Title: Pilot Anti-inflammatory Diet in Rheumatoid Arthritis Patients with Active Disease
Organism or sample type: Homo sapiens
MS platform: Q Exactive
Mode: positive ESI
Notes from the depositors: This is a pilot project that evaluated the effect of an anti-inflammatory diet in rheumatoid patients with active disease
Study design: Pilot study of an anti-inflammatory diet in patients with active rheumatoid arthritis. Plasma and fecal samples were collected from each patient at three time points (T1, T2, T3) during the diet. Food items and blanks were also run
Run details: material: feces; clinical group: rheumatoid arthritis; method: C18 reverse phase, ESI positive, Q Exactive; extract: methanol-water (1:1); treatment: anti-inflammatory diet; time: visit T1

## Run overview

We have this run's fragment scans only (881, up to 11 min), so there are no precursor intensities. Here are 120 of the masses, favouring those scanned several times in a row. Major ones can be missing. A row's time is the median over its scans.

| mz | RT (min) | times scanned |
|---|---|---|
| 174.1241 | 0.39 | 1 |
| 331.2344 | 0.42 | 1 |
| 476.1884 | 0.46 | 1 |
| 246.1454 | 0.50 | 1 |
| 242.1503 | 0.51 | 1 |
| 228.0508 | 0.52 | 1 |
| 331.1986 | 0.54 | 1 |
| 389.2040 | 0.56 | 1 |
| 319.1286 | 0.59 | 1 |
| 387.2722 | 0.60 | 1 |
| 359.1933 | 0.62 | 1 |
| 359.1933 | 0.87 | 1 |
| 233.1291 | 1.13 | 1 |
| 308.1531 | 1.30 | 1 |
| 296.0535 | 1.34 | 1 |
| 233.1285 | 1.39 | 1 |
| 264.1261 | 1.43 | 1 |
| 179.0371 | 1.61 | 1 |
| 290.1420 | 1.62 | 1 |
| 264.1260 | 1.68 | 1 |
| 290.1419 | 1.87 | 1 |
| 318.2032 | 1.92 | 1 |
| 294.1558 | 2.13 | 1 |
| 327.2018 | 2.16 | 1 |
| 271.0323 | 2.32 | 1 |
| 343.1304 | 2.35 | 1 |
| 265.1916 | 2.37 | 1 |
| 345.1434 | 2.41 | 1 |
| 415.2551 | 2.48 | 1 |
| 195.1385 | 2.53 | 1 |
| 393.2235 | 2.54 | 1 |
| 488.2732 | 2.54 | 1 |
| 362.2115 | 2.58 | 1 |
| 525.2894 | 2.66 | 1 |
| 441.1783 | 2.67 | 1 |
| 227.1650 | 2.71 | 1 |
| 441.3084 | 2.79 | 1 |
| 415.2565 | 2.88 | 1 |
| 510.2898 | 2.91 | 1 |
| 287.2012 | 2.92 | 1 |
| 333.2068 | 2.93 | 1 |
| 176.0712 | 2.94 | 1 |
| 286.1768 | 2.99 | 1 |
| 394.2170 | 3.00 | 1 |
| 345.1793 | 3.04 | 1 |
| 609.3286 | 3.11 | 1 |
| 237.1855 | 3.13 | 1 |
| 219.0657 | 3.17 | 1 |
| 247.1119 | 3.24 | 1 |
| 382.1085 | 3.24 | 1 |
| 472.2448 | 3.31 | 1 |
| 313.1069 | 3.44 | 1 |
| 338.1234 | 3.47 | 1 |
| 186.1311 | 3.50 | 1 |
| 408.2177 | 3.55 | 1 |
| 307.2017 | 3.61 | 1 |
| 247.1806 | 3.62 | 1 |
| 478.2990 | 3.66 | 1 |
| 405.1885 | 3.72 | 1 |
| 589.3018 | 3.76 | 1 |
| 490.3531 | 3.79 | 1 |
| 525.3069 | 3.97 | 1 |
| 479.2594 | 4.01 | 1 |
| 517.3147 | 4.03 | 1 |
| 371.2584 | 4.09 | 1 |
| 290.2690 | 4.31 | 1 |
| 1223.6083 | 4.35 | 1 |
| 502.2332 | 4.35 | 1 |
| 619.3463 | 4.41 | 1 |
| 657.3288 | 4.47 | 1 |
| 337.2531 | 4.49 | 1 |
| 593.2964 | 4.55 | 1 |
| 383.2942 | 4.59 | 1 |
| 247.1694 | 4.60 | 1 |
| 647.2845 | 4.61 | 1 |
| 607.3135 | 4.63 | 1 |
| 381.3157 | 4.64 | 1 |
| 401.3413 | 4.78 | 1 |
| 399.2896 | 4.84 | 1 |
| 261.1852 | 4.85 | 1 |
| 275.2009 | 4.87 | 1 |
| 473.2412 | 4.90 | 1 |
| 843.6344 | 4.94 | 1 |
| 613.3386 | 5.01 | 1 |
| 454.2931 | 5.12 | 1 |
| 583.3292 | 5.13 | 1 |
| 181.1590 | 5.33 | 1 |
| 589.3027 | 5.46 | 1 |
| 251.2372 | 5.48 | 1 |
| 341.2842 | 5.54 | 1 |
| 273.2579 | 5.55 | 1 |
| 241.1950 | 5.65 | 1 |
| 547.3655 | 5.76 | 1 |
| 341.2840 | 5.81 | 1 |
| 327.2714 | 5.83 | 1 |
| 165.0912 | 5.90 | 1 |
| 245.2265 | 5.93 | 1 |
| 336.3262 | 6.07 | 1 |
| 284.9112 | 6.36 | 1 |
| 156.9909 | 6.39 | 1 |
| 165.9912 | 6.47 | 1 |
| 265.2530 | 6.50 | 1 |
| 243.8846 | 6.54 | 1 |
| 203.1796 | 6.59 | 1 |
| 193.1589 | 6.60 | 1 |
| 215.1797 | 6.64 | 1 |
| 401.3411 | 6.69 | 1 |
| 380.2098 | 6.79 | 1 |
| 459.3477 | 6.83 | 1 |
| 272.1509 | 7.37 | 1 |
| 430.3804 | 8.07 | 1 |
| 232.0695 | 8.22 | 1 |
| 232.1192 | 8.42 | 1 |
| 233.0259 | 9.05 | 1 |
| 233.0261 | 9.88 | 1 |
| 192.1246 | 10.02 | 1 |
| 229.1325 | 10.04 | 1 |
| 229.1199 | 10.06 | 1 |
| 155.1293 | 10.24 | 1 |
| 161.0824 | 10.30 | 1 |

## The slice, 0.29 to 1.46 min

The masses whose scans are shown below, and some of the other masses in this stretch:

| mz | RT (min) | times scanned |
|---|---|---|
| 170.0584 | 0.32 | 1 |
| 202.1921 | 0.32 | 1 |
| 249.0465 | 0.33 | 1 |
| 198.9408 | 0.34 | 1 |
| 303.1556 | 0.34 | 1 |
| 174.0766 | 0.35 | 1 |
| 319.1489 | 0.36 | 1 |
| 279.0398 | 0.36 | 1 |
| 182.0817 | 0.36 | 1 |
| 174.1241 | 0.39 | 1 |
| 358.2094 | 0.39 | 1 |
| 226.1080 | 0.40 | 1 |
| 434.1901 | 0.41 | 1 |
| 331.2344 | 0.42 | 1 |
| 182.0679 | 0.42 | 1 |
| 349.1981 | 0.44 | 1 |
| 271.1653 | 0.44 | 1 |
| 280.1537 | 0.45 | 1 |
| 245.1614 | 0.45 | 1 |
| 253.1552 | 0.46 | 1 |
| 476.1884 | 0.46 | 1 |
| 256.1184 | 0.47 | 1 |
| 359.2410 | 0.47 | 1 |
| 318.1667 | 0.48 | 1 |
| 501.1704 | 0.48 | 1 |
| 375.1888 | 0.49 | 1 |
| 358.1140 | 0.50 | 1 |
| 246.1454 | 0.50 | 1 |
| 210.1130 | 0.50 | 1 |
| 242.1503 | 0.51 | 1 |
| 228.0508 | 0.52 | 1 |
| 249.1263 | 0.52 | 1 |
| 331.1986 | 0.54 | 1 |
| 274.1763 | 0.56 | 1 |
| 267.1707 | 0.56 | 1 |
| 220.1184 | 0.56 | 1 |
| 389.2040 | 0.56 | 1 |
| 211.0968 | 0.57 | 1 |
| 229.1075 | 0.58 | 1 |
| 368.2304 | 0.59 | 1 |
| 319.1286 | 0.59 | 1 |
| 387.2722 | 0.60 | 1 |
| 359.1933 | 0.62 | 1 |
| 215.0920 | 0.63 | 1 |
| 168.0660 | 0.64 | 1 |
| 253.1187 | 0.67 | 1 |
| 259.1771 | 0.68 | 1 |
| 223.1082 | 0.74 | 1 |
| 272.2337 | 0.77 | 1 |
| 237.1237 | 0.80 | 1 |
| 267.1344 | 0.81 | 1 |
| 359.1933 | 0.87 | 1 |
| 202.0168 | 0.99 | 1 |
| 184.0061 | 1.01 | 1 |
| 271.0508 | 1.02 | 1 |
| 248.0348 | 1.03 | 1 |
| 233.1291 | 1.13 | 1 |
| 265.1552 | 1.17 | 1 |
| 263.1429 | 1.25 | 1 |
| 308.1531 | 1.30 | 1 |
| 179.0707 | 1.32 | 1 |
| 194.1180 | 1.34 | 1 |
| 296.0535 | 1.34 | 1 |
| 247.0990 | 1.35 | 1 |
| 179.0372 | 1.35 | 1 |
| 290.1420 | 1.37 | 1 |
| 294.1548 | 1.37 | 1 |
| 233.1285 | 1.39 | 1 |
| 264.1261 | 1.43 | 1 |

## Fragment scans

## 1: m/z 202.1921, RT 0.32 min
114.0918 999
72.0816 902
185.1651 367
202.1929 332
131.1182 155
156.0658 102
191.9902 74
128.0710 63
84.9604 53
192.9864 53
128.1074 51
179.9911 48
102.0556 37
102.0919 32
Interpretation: C10H24N3O+; most likely C10H23N3O as [M+H]+. No structure assigned.
Structure candidates for C10H23N3O [M+H]+, most likely first: N-[4-(4-aminobutylamino)butyl]acetamide, CC(=O)NCCCCNCCCCN: 0.19; N-[3-(4-aminobutylamino)propyl]propanamide, CCC(=O)NCCCNCCCCN (in silico): 0.09; something else: 0.72
Annotated peaks: 202.1929: C10H24N3O+ precursor; 185.1651: C10H21N2O+ (NH3 lost); 131.1182: C6H15N2O+ (C4H9N lost); 128.1074: C7H14NO+ (C3H10N2 lost); 114.0918: C6H12NO+ (C4H12N2 lost); 72.0816: C4H10N+

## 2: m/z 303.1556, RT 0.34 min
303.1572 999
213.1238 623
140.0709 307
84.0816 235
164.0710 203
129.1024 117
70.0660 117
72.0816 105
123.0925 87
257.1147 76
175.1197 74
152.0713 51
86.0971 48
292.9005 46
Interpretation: The ion is C13H23N2O6+.
Annotated peaks: 303.1572: C13H23N2O6+ precursor; 257.1147: C11H17N2O5+ (C2H6O lost); 213.1238: C10H17N2O3+ (C3H6O3 lost); 164.0710: C9H10NO2+; 152.0713: C8H10NO2+; 140.0709: C7H10NO2+; 129.1024: C6H13N2O+; 123.0925: C7H11N2+; 86.0971: C5H12N+; 84.0816: C5H10N+; 72.0816: C4H10N+; 70.0660: C4H8N+

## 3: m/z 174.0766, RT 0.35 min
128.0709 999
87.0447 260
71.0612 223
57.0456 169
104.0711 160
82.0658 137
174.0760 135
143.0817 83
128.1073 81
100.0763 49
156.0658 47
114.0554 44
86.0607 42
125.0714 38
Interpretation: C7H12NO4+; most likely C7H11NO4 as [M+H]+. No structure assigned. Likely class: Carboxylic acids and derivatives.
Structure candidates for C7H11NO4 [M+H]+, most likely first: CC(=O)C(=O)NCCCC(=O)O (in silico): 0.13; 2,6-Piperidinedicarboxylic acid, O=C(O)C1CCCC(C(=O)O)N1: 0.05; something else: 0.82
Annotated peaks: 174.0760: C7H12NO4+ precursor; 156.0658: C7H10NO3+ (H2O lost); 128.0709: C6H10NO2+ (CH2O2 lost); 114.0554: C5H8NO2+ (C2H4O2 lost); 104.0711: C4H10NO2+ (C3H2O2 lost); 100.0763: C5H10NO+ (C2H2O3 lost); 87.0447: C4H7O2+ (C3H5NO2 lost); 86.0607: C4H8NO+ (C3H4O3 lost); 82.0658: C5H8N+ (C2H4O4 lost)

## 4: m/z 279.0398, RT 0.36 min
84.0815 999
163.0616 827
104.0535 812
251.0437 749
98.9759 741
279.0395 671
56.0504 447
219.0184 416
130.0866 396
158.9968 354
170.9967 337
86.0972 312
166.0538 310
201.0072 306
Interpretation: Neutral losses: C2H4O2 to 219.0184, C6H12O6 to 98.9759. Low-mass fragments fit 130.0866 C6H12NO2+, 84.0815 C5H10N+, 56.0504 C3H6N+. Often a marker: 84.0815 (lysine or pipecolate immonium); isomers are possible. Formula: undetermined. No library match.

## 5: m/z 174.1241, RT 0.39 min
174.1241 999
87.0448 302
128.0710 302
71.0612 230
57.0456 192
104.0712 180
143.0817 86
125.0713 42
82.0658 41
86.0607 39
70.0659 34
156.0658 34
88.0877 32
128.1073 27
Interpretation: C7H16N3O2+; most likely C7H15N3O2 as [M+H]+. No structure assigned. Likely class: Carboxylic acids and derivatives.
Structure candidates for C7H15N3O2 [M+H]+, most likely first: CN=C(NC)NCCCC(=O)O (in silico): 0.22; something else: 0.78
Annotated peaks: 174.1241: C7H16N3O2+ precursor; 143.0817: C6H11N2O2+ (CH5N lost); 128.0710: C6H10NO2+ (CH6N2 lost); 125.0713: C6H9N2O+; 104.0712: C4H10NO2+ (C3H6N2 lost); 88.0877: C3H10N3+ (C4H6O2 lost); 87.0448: C4H7O2+ (C3H9N3 lost); 86.0607: C4H8NO+ (C3H8N2O lost); 82.0658: C5H8N+ (C2H8N2O2 lost); 71.0612: C3H7N2+; 70.0659: C4H8N+; 57.0456: C2H5N2+

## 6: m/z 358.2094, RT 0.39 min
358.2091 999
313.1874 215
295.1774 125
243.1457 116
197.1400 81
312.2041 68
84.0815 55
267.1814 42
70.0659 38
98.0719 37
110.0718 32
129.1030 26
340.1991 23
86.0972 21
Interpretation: Tentative composition C15H28N5O5+.
Annotated peaks: 358.2091: C15H28N5O5+ precursor; 340.1991: C15H26N5O4+ (H2O lost); 313.1874: C14H25N4O4+ (CH3NO lost); 312.2041: C14H26N5O3+ (CH2O2 lost); 295.1774: C14H23N4O3+ (CH5NO2 lost); 267.1814: C13H23N4O2+ (C2H5NO3 lost); 243.1457: C10H19N4O3+; 197.1400: C9H17N4O+; 129.1030: C6H13N2O+; 110.0718: C5H8N3+; 98.0719: C4H8N3+; 86.0972: C5H12N+; 84.0815: C5H10N+; 70.0659: C4H8N+

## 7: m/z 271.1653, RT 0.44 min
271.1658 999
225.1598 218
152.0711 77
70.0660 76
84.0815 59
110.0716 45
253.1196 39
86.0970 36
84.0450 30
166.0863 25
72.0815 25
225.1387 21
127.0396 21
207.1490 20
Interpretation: Tentative composition C13H23N2O4+. Likely class: Carboxylic acids and derivatives.
Annotated peaks: 271.1658: C13H23N2O4+ precursor; 225.1598: C12H21N2O2+ (CH2O2 lost); 207.1490: C12H19N2O+ (CH2O2 + H2O lost); 166.0863: C9H12NO2+; 152.0711: C8H10NO2+; 127.0396: C6H7O3+; 86.0970: C5H12N+; 84.0815: C5H10N+; 84.0450: C4H6NO+; 72.0815: C4H10N+; 70.0660: C4H8N+

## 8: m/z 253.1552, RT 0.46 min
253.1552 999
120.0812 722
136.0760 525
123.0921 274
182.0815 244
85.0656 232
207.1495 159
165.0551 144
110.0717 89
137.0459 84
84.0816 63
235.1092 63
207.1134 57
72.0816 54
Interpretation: Tentative composition C13H21N2O3+.
Structure candidates for C13H20N2O3 [M+H]+, most likely first: NCCCCNC(Cc1ccc(O)cc1)C(=O)O: 0.12; something else: 0.88
Annotated peaks: 253.1552: C13H21N2O3+ precursor; 207.1495: C12H19N2O+ (CH2O2 lost); 207.1134: C11H15N2O2+ (C2H6O lost); 182.0815: C9H12NO3+ (C4H9N lost); 165.0551: C9H9O3+ (C4H12N2 lost); 136.0760: C8H10NO+; 123.0921: C7H11N2+; 120.0812: C8H10N+; 85.0656: C5H9O+; 84.0816: C5H10N+; 72.0816: C4H10N+

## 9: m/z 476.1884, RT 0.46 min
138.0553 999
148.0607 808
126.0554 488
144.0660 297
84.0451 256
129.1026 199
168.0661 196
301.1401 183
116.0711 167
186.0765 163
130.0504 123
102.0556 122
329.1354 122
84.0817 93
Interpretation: Level 3: C19H29N3O11 | [M+H]+ | (anNAM)-Ae or isomer | CC(=O)NC1C2OCC(O2)C(O)C1OC(C)C(=O)NC(C)C(=O)NC(CCC(=O)O)C(=O)O. Class: Organic acids and derivatives > Carboxylic acids and derivatives.
Annotated peaks: 329.1354: C14H21N2O7+; 301.1401: C13H21N2O6+; 186.0765: C8H12NO4+; 168.0661: C8H10NO3+; 148.0607: C5H10NO4+; 144.0660: C6H10NO3+; 138.0553: C7H8NO2+; 130.0504: C5H8NO3+; 129.1026: C6H13N2O+; 126.0554: C6H8NO2+; 116.0711: C5H10NO2+; 102.0556: C4H8NO2+; 84.0817: C5H10N+

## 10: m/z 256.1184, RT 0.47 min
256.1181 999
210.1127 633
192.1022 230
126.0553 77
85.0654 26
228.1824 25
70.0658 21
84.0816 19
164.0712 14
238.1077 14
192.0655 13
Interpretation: C12H18NO5+; most likely C12H17NO5 as [M+H]+. No structure assigned. Likely class: Carboxylic acids and derivatives.
Annotated peaks: 256.1181: C12H18NO5+ precursor; 210.1127: C11H16NO3+ (CH2O2 lost); 192.1022: C11H14NO2+ (CH2O2 + H2O lost); 126.0553: C6H8NO2+; 85.0654: C5H9O+

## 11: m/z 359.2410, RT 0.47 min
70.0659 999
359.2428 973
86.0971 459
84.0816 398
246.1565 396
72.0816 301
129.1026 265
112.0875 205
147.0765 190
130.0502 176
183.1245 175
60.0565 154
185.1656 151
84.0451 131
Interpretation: C15H31N6O4+; most likely C15H30N6O4 as [M+H]+. No structure assigned. Likely class: Polypeptides.
Annotated peaks: 359.2428: C15H31N6O4+ precursor; 246.1565: C9H20N5O3+; 185.1656: C10H21N2O+; 183.1245: C8H15N4O+; 147.0765: C5H11N2O3+; 130.0502: C5H8NO3+; 129.1026: C6H13N2O+; 112.0875: C5H10N3+; 86.0971: C5H12N+; 84.0816: C5H10N+; 84.0451: C4H6NO+; 72.0816: C4H10N+; 70.0659: C4H8N+

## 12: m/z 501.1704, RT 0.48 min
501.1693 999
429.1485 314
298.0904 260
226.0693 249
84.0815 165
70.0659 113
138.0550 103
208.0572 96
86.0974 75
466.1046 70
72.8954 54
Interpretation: Likely (NAG)(anNAM)-None, CC(=O)NC1C(OC2C3COC(O3)C(NC(C)=O)C2OC(C)C(=O)O)OC(CO)C(O)C1O (C19H30N2O12, [M+Na]+).
Structure candidates for C19H30N2O12 [M+Na]+, most likely first: (NAG)(anNAM)-None, CC(=O)NC1C(OC2C3COC(O3)C(NC(C)=O)C2OC(C)C(=O)O)OC(CO)C(O)C1O: 0.73; something else: 0.27
Annotated peaks: 501.1693: C19H30N2NaO12+ precursor; 429.1485: C16H26N2NaO10+ (C3H4O2 lost); 298.0904: C11H17NNaO7+; 226.0693: C8H13NNaO5+; 138.0550: C7H8NO2+; 86.0974: C5H12N+; 84.0815: C5H10N+; 70.0659: C4H8N+

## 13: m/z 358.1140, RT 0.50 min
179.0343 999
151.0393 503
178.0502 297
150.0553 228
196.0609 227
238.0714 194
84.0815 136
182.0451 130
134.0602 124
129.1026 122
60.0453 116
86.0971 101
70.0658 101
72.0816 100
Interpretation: The ion is C15H20NO9+. Likely class: Carboxylic acids and derivatives.
Annotated peaks: 238.0714: C11H12NO5+; 196.0609: C9H10NO4+; 182.0451: C8H8NO4+; 179.0343: C9H7O4+; 178.0502: C9H8NO3+; 151.0393: C8H7O3+; 150.0553: C8H8NO2+; 134.0602: C8H8NO+; 86.0971: C5H12N+; 84.0815: C5H10N+; 72.0816: C4H10N+; 70.0658: C4H8N+; 60.0453: C2H6NO+

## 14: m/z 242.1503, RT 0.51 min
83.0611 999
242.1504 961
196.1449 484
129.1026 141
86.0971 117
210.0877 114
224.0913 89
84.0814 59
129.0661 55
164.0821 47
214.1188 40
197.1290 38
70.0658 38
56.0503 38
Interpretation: The ion is C11H20N3O3+. Likely class: Carboxylic acids and derivatives.
Annotated peaks: 242.1504: C11H20N3O3+ precursor; 196.1449: C10H18N3O+ (CH2O2 lost); 164.0821: C8H10N3O+; 129.1026: C6H13N2O+; 129.0661: C5H9N2O2+; 86.0971: C5H12N+; 84.0814: C5H10N+; 83.0611: C4H7N2+

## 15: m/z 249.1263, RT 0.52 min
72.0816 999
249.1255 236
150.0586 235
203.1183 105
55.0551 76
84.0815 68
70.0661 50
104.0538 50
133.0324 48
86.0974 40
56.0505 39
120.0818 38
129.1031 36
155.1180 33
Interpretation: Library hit: CSCCC(NC(=O)C(N)C(C)C)C(=O)O; C10H20N2O3S; [M+H]+. Compound class: Carboxylic acids and derivatives.
Annotated peaks: 249.1255: C10H21N2O3S+ precursor; 155.1180: C8H15N2O+ (C2H6O2S lost); 150.0586: C5H12NO2S+ (C5H9NO lost); 133.0324: C5H9O2S+; 104.0538: C4H10NS+; 86.0974: C5H12N+; 84.0815: C5H10N+; 72.0816: C4H10N+ valine immonium; 70.0661: C4H8N+; 56.0505: C3H6N+; 55.0551: C4H7+

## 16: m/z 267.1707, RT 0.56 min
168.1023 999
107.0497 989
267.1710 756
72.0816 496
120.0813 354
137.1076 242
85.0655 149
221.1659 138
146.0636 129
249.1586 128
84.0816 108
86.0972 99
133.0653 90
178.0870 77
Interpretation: The ion is C14H23N2O3+.
Annotated peaks: 267.1710: C14H23N2O3+ precursor; 221.1659: C13H21N2O+ (CH2O2 lost); 178.0870: C10H12NO2+ (C4H11NO lost); 168.1023: C9H14NO2+ (C5H9NO lost); 137.1076: C8H13N2+; 133.0653: C9H9O+; 120.0813: C8H10N+; 107.0497: C7H7O+; 86.0972: C5H12N+; 85.0655: C5H9O+; 84.0816: C5H10N+; 72.0816: C4H10N+

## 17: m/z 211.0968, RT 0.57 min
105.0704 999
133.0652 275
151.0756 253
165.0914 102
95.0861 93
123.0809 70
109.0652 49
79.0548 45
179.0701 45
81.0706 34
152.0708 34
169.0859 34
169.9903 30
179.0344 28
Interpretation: The ion is C11H15O4+.
Annotated peaks: 179.0701: C10H11O3+ (CH4O lost); 165.0914: C10H13O2+ (CH2O2 lost); 151.0756: C9H11O2+ (C2H4O2 lost); 133.0652: C9H9O+ (C2H6O3 lost); 123.0809: C8H11O+ (C3H4O3 lost); 109.0652: C7H9O+; 105.0704: C8H9+; 95.0861: C7H11+; 79.0548: C6H7+

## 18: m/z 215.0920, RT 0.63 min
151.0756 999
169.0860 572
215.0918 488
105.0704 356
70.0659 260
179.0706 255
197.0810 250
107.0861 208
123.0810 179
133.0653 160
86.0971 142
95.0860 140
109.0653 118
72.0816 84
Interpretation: Ion C10H15O5+; neutral C10H14O5, RDBE 4; structure open.
Annotated peaks: 215.0918: C10H15O5+ precursor; 197.0810: C10H13O4+ (H2O lost); 179.0706: C10H11O3+ (2 H2O lost); 169.0860: C9H13O3+ (CH2O2 lost); 151.0756: C9H11O2+ (CH2O2 + H2O lost); 133.0653: C9H9O+; 123.0810: C8H11O+ (C2H4O4 lost); 109.0653: C7H9O+; 107.0861: C8H11+; 105.0704: C8H9+; 95.0860: C7H11+

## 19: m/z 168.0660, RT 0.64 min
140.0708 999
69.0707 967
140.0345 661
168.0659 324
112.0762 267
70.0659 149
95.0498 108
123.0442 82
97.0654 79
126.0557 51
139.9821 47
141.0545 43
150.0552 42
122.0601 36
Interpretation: The ion is C8H10NO3+.
Annotated peaks: 168.0659: C8H10NO3+ precursor; 150.0552: C8H8NO2+ (H2O lost); 141.0545: C7H9O3+ (HCN lost); 140.0708: C7H10NO2+ (CO lost); 140.0345: C6H6NO3+ (C2H4 lost); 126.0557: C6H8NO2+ (C2H2O lost); 123.0442: C7H7O2+ (CH3NO lost); 112.0762: C6H10NO+ (C2O2 lost); 97.0654: C6H9O+ (C2HNO2 lost); 95.0498: C6H7O+ (C2H3NO2 lost); 70.0659: C4H8N+ (C4H2O3 lost); 69.0707: C5H9+ (C3HNO3 lost)

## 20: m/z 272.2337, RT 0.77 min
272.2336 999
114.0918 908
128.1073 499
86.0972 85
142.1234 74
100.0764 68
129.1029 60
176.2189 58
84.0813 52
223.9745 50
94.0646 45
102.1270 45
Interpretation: The ion is C14H30N3O2+.
Annotated peaks: 272.2336: C14H30N3O2+ precursor; 142.1234: C8H16NO+; 129.1029: C6H13N2O+; 128.1073: C7H14NO+; 114.0918: C6H12NO+; 100.0764: C5H10NO+; 94.0646: C6H8N+; 86.0972: C5H12N+; 84.0813: C5H10N+

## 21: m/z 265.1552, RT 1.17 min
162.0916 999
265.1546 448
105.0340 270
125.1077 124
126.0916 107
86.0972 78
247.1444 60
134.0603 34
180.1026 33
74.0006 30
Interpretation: C14H21N2O3+; most likely C14H20N2O3 as [M+H]+. No structure assigned. Likely class: Benzene and substituted derivatives.
Annotated peaks: 265.1546: C14H21N2O3+ precursor; 247.1444: C14H19N2O2+ (H2O lost); 162.0916: C10H12NO+; 126.0916: C7H12NO+; 125.1077: C7H13N2+; 105.0340: C7H5O+; 86.0972: C5H12N+

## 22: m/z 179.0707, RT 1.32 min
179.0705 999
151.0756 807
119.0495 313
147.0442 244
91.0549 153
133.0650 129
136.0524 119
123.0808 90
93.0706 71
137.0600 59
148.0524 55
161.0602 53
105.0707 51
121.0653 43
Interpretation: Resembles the [M+H-H2O]+ spectrum of 1-acetyl-2,4-dimethoxybenzene (COc1ccc(C(C)=O)c(OC)c1, m/z 163.0754); the precursor differs by +O. That gives C10H11O3+. The formula is firmer than the structure.
Annotated peaks: 179.0705: C10H11O3+ precursor; 161.0602: C10H9O2+ (H2O lost); 151.0756: C9H11O2+ (CO lost); 147.0442: C9H7O2+ (CH4O lost); 137.0600: C8H9O2+ (C2H2O lost); 136.0524: C8H8O2+•; 133.0650: C9H9O+ (CH2O2 lost); 123.0808: C8H11O+ (C2O2 lost); 121.0653: C8H9O+ (C2H2O2 lost); 119.0495: C8H7O+ (C2H4O2 lost); 105.0707: C8H9+ (C2H2O3 lost); 91.0549: C7H7+ (C3H4O3 lost)

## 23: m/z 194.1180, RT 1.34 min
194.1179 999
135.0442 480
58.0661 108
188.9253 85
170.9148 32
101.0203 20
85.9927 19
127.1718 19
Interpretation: Tentatively (4-carboxyphenyl)methyl-trimethylazanium, C[N+](C)(C)Cc1ccc(C(=O)O)cc1 (C11H16NO2, [M]+).
Structure candidates for C11H16NO2 [M]+, most likely first: (4-carboxyphenyl)methyl-trimethylazanium, C[N+](C)(C)Cc1ccc(C(=O)O)cc1: 0.67; (3-carboxyphenyl)methyl-trimethylazanium, C[N+](C)(C)Cc1cccc(C(=O)O)c1: 0.03; something else: 0.30
Annotated peaks: 194.1179: C11H16NO2+ precursor; 135.0442: C8H7O2+ (C3H9N lost); 58.0661: C3H8N+

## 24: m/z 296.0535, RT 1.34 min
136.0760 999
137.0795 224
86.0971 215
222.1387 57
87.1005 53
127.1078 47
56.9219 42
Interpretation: Tentative composition C14H11NNaO5+. Another ion of the same compound would help confirm this.

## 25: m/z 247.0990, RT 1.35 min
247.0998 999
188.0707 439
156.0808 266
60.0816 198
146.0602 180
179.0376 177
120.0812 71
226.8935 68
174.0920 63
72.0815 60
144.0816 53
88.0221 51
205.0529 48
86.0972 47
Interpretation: Neutral losses: C3H6 to 205.0529, C5H8 to 179.0376. Low-mass fragments fit 156.0808 C11H10N+, 144.0816 C10H10N+, 120.0812 C8H10N+. Often a marker: 120.0812 (phenylalanine immonium); isomers are possible. Formula: undetermined. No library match.

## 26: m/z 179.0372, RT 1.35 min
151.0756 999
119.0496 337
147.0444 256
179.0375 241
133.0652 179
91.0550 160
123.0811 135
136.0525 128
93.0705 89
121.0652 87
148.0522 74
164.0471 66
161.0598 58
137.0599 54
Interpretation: Low-mass fragments fit 91.0550 C7H7+. Often a marker: 91.0550 (benzyl or tropylium); isomers are possible. Formula: undetermined. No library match.

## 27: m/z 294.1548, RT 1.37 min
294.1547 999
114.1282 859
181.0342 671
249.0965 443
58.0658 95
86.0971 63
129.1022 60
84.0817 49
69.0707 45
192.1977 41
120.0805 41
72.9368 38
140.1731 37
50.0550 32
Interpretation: Tentative composition C12H24NO7+. This spectrum alone may not be enough to confirm it.
Annotated peaks: 294.1547: C12H24NO7+ precursor; 249.0965: C10H17O7+ (C2H7N lost); 181.0342: C5H9O7+; 120.0805: C8H10N+; 114.1282: C7H16N+; 86.0971: C5H12N+; 84.0817: C5H10N+; 69.0707: C5H9+; 58.0658: C3H8N+

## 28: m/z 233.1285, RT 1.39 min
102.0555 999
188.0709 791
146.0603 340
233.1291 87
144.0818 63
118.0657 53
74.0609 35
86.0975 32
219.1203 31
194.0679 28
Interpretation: Likely 2-(dimethylamino)-3-(1H-indol-3-yl)propanoic acid, CN(C)C(Cc1c[nH]c2ccccc12)C(=O)O (C13H16N2O2, [M+H]+). Likely class: Indoles and derivatives.
Structure candidates for C13H16N2O2 [M+H]+, most likely first: 2-(dimethylamino)-3-(1H-indol-3-yl)propanoic acid, CN(C)C(Cc1c[nH]c2ccccc12)C(=O)O: 0.78; something else: 0.22
Annotated peaks: 233.1291: C13H17N2O2+ precursor; 188.0709: C11H10NO2+ (C2H7N lost); 146.0603: C9H8NO+ (C4H9NO lost); 144.0818: C10H10N+ (C3H7NO2 lost); 118.0657: C8H8N+; 102.0555: C4H8NO2+

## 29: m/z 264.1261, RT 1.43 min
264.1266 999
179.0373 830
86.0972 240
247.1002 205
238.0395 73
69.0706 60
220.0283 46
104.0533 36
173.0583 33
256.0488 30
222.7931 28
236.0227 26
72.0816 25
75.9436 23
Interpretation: Likely Didesethyl Chloroquine, CC(CCCN)Nc1ccnc2cc(Cl)ccc12 (C14H18ClN3, [M+H]+). Likely class: Quinolines and derivatives.
Structure candidates for C14H18ClN3 [M+H]+, most likely first: Didesethyl Chloroquine, CC(CCCN)Nc1ccnc2cc(Cl)ccc12: 0.82; something else: 0.18
Annotated peaks: 264.1266: C14H19ClN3+ precursor; 247.1002: C14H16ClN2+ (NH3 lost); 179.0373: C9H8ClN2+ (C5H11N lost); 86.0972: C5H12N+; 69.0706: C5H9+

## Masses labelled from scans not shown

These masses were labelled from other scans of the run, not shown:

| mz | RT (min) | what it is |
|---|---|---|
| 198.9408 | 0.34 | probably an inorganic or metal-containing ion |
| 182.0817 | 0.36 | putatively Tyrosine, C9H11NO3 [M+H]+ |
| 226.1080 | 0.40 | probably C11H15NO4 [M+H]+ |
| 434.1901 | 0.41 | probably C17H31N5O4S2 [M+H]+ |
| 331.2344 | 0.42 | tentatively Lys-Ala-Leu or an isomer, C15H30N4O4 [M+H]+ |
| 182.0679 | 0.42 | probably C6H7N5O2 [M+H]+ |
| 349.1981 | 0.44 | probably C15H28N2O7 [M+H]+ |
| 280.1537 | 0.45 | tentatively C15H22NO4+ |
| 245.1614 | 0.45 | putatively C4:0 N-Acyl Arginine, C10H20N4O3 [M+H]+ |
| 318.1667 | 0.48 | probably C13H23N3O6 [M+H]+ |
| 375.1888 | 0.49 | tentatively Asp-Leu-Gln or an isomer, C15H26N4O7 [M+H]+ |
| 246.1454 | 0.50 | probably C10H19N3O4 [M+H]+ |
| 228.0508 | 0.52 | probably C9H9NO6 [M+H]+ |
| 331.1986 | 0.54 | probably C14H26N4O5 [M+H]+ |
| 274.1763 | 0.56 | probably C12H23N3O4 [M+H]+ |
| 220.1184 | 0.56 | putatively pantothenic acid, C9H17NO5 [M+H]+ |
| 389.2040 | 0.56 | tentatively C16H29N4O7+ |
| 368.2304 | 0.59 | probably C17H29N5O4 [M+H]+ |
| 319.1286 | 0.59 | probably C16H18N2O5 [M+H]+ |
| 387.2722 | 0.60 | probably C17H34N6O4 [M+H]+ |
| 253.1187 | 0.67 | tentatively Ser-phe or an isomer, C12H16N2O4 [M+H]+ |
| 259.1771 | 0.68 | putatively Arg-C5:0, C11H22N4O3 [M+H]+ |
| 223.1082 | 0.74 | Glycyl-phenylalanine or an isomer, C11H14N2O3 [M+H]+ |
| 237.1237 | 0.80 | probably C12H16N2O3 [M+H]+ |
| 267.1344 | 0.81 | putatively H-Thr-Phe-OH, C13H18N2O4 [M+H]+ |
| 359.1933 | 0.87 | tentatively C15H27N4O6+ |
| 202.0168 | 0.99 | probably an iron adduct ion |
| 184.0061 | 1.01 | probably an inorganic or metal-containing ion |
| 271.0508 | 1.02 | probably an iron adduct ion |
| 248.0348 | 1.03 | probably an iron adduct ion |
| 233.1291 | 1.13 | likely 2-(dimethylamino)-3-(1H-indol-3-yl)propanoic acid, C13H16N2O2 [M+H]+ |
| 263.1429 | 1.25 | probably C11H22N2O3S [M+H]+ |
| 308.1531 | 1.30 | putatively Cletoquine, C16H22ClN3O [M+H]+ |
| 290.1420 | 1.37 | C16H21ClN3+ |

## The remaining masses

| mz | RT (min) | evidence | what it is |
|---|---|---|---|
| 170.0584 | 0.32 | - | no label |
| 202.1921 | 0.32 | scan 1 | probably C10H23N3O [M+H]+ |
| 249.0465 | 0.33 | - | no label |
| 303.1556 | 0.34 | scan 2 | C13H23N2O6+ |
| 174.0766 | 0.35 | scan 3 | probably C7H11NO4 [M+H]+ |
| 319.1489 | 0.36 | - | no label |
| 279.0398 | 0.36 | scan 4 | no label |
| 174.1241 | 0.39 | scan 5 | probably C7H15N3O2 [M+H]+ |
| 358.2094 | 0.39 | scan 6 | tentatively C15H28N5O5+ |
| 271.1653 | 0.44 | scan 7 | tentatively C13H23N2O4+ |
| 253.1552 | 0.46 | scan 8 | tentatively C13H21N2O3+ |
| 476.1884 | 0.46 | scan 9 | tentatively (anNAM)-Ae or an isomer, C19H29N3O11 [M+H]+ |
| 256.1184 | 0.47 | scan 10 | probably C12H17NO5 [M+H]+ |
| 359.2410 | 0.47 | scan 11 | probably C15H30N6O4 [M+H]+ |
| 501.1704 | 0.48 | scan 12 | likely (NAG)(anNAM)-None, C19H30N2O12 [M+Na]+ |
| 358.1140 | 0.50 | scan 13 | C15H20NO9+ |
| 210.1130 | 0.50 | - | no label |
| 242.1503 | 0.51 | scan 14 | C11H20N3O3+ |
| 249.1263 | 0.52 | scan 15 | putatively CSCCC(NC(=O)C(N)C(C)C)C(=O)O, C10H20N2O3S [M+H]+ |
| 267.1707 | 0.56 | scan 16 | C14H23N2O3+ |
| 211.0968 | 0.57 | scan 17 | C11H15O4+ |
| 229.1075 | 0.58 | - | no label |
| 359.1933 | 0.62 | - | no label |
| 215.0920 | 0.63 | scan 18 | C10H15O5+ |
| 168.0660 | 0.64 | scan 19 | C8H10NO3+ |
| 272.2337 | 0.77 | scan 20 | C14H30N3O2+ |
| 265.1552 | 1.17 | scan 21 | probably C14H20N2O3 [M+H]+ |
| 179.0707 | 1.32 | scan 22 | C10H11O3+ |
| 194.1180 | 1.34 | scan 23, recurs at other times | tentatively (4-carboxyphenyl)methyl-trimethylazanium, C11H16NO2 [M]+, usually a lab contaminant (perhaps background, or a peak's tail) |
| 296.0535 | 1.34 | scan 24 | tentatively C14H11NNaO5+ |
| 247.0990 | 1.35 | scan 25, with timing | probably [M+H-NH3]+ of the molecule that gives 264.1261 (likely Didesethyl Chloroquine) |
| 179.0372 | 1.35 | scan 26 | no label |
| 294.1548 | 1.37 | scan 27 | tentatively C12H24NO7+ |
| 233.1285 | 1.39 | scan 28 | likely 2-(dimethylamino)-3-(1H-indol-3-yl)propanoic acid, C13H16N2O2 [M+H]+ |
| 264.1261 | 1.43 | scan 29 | likely Didesethyl Chloroquine, C14H18ClN3 [M+H]+ |

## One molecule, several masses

- At 1.43 min, 2 masses probably come from one molecule, likely Didesethyl Chloroquine (C14H18ClN3): 264.1261 [M+H]+ and 247.0990 [M+H-NH3]+.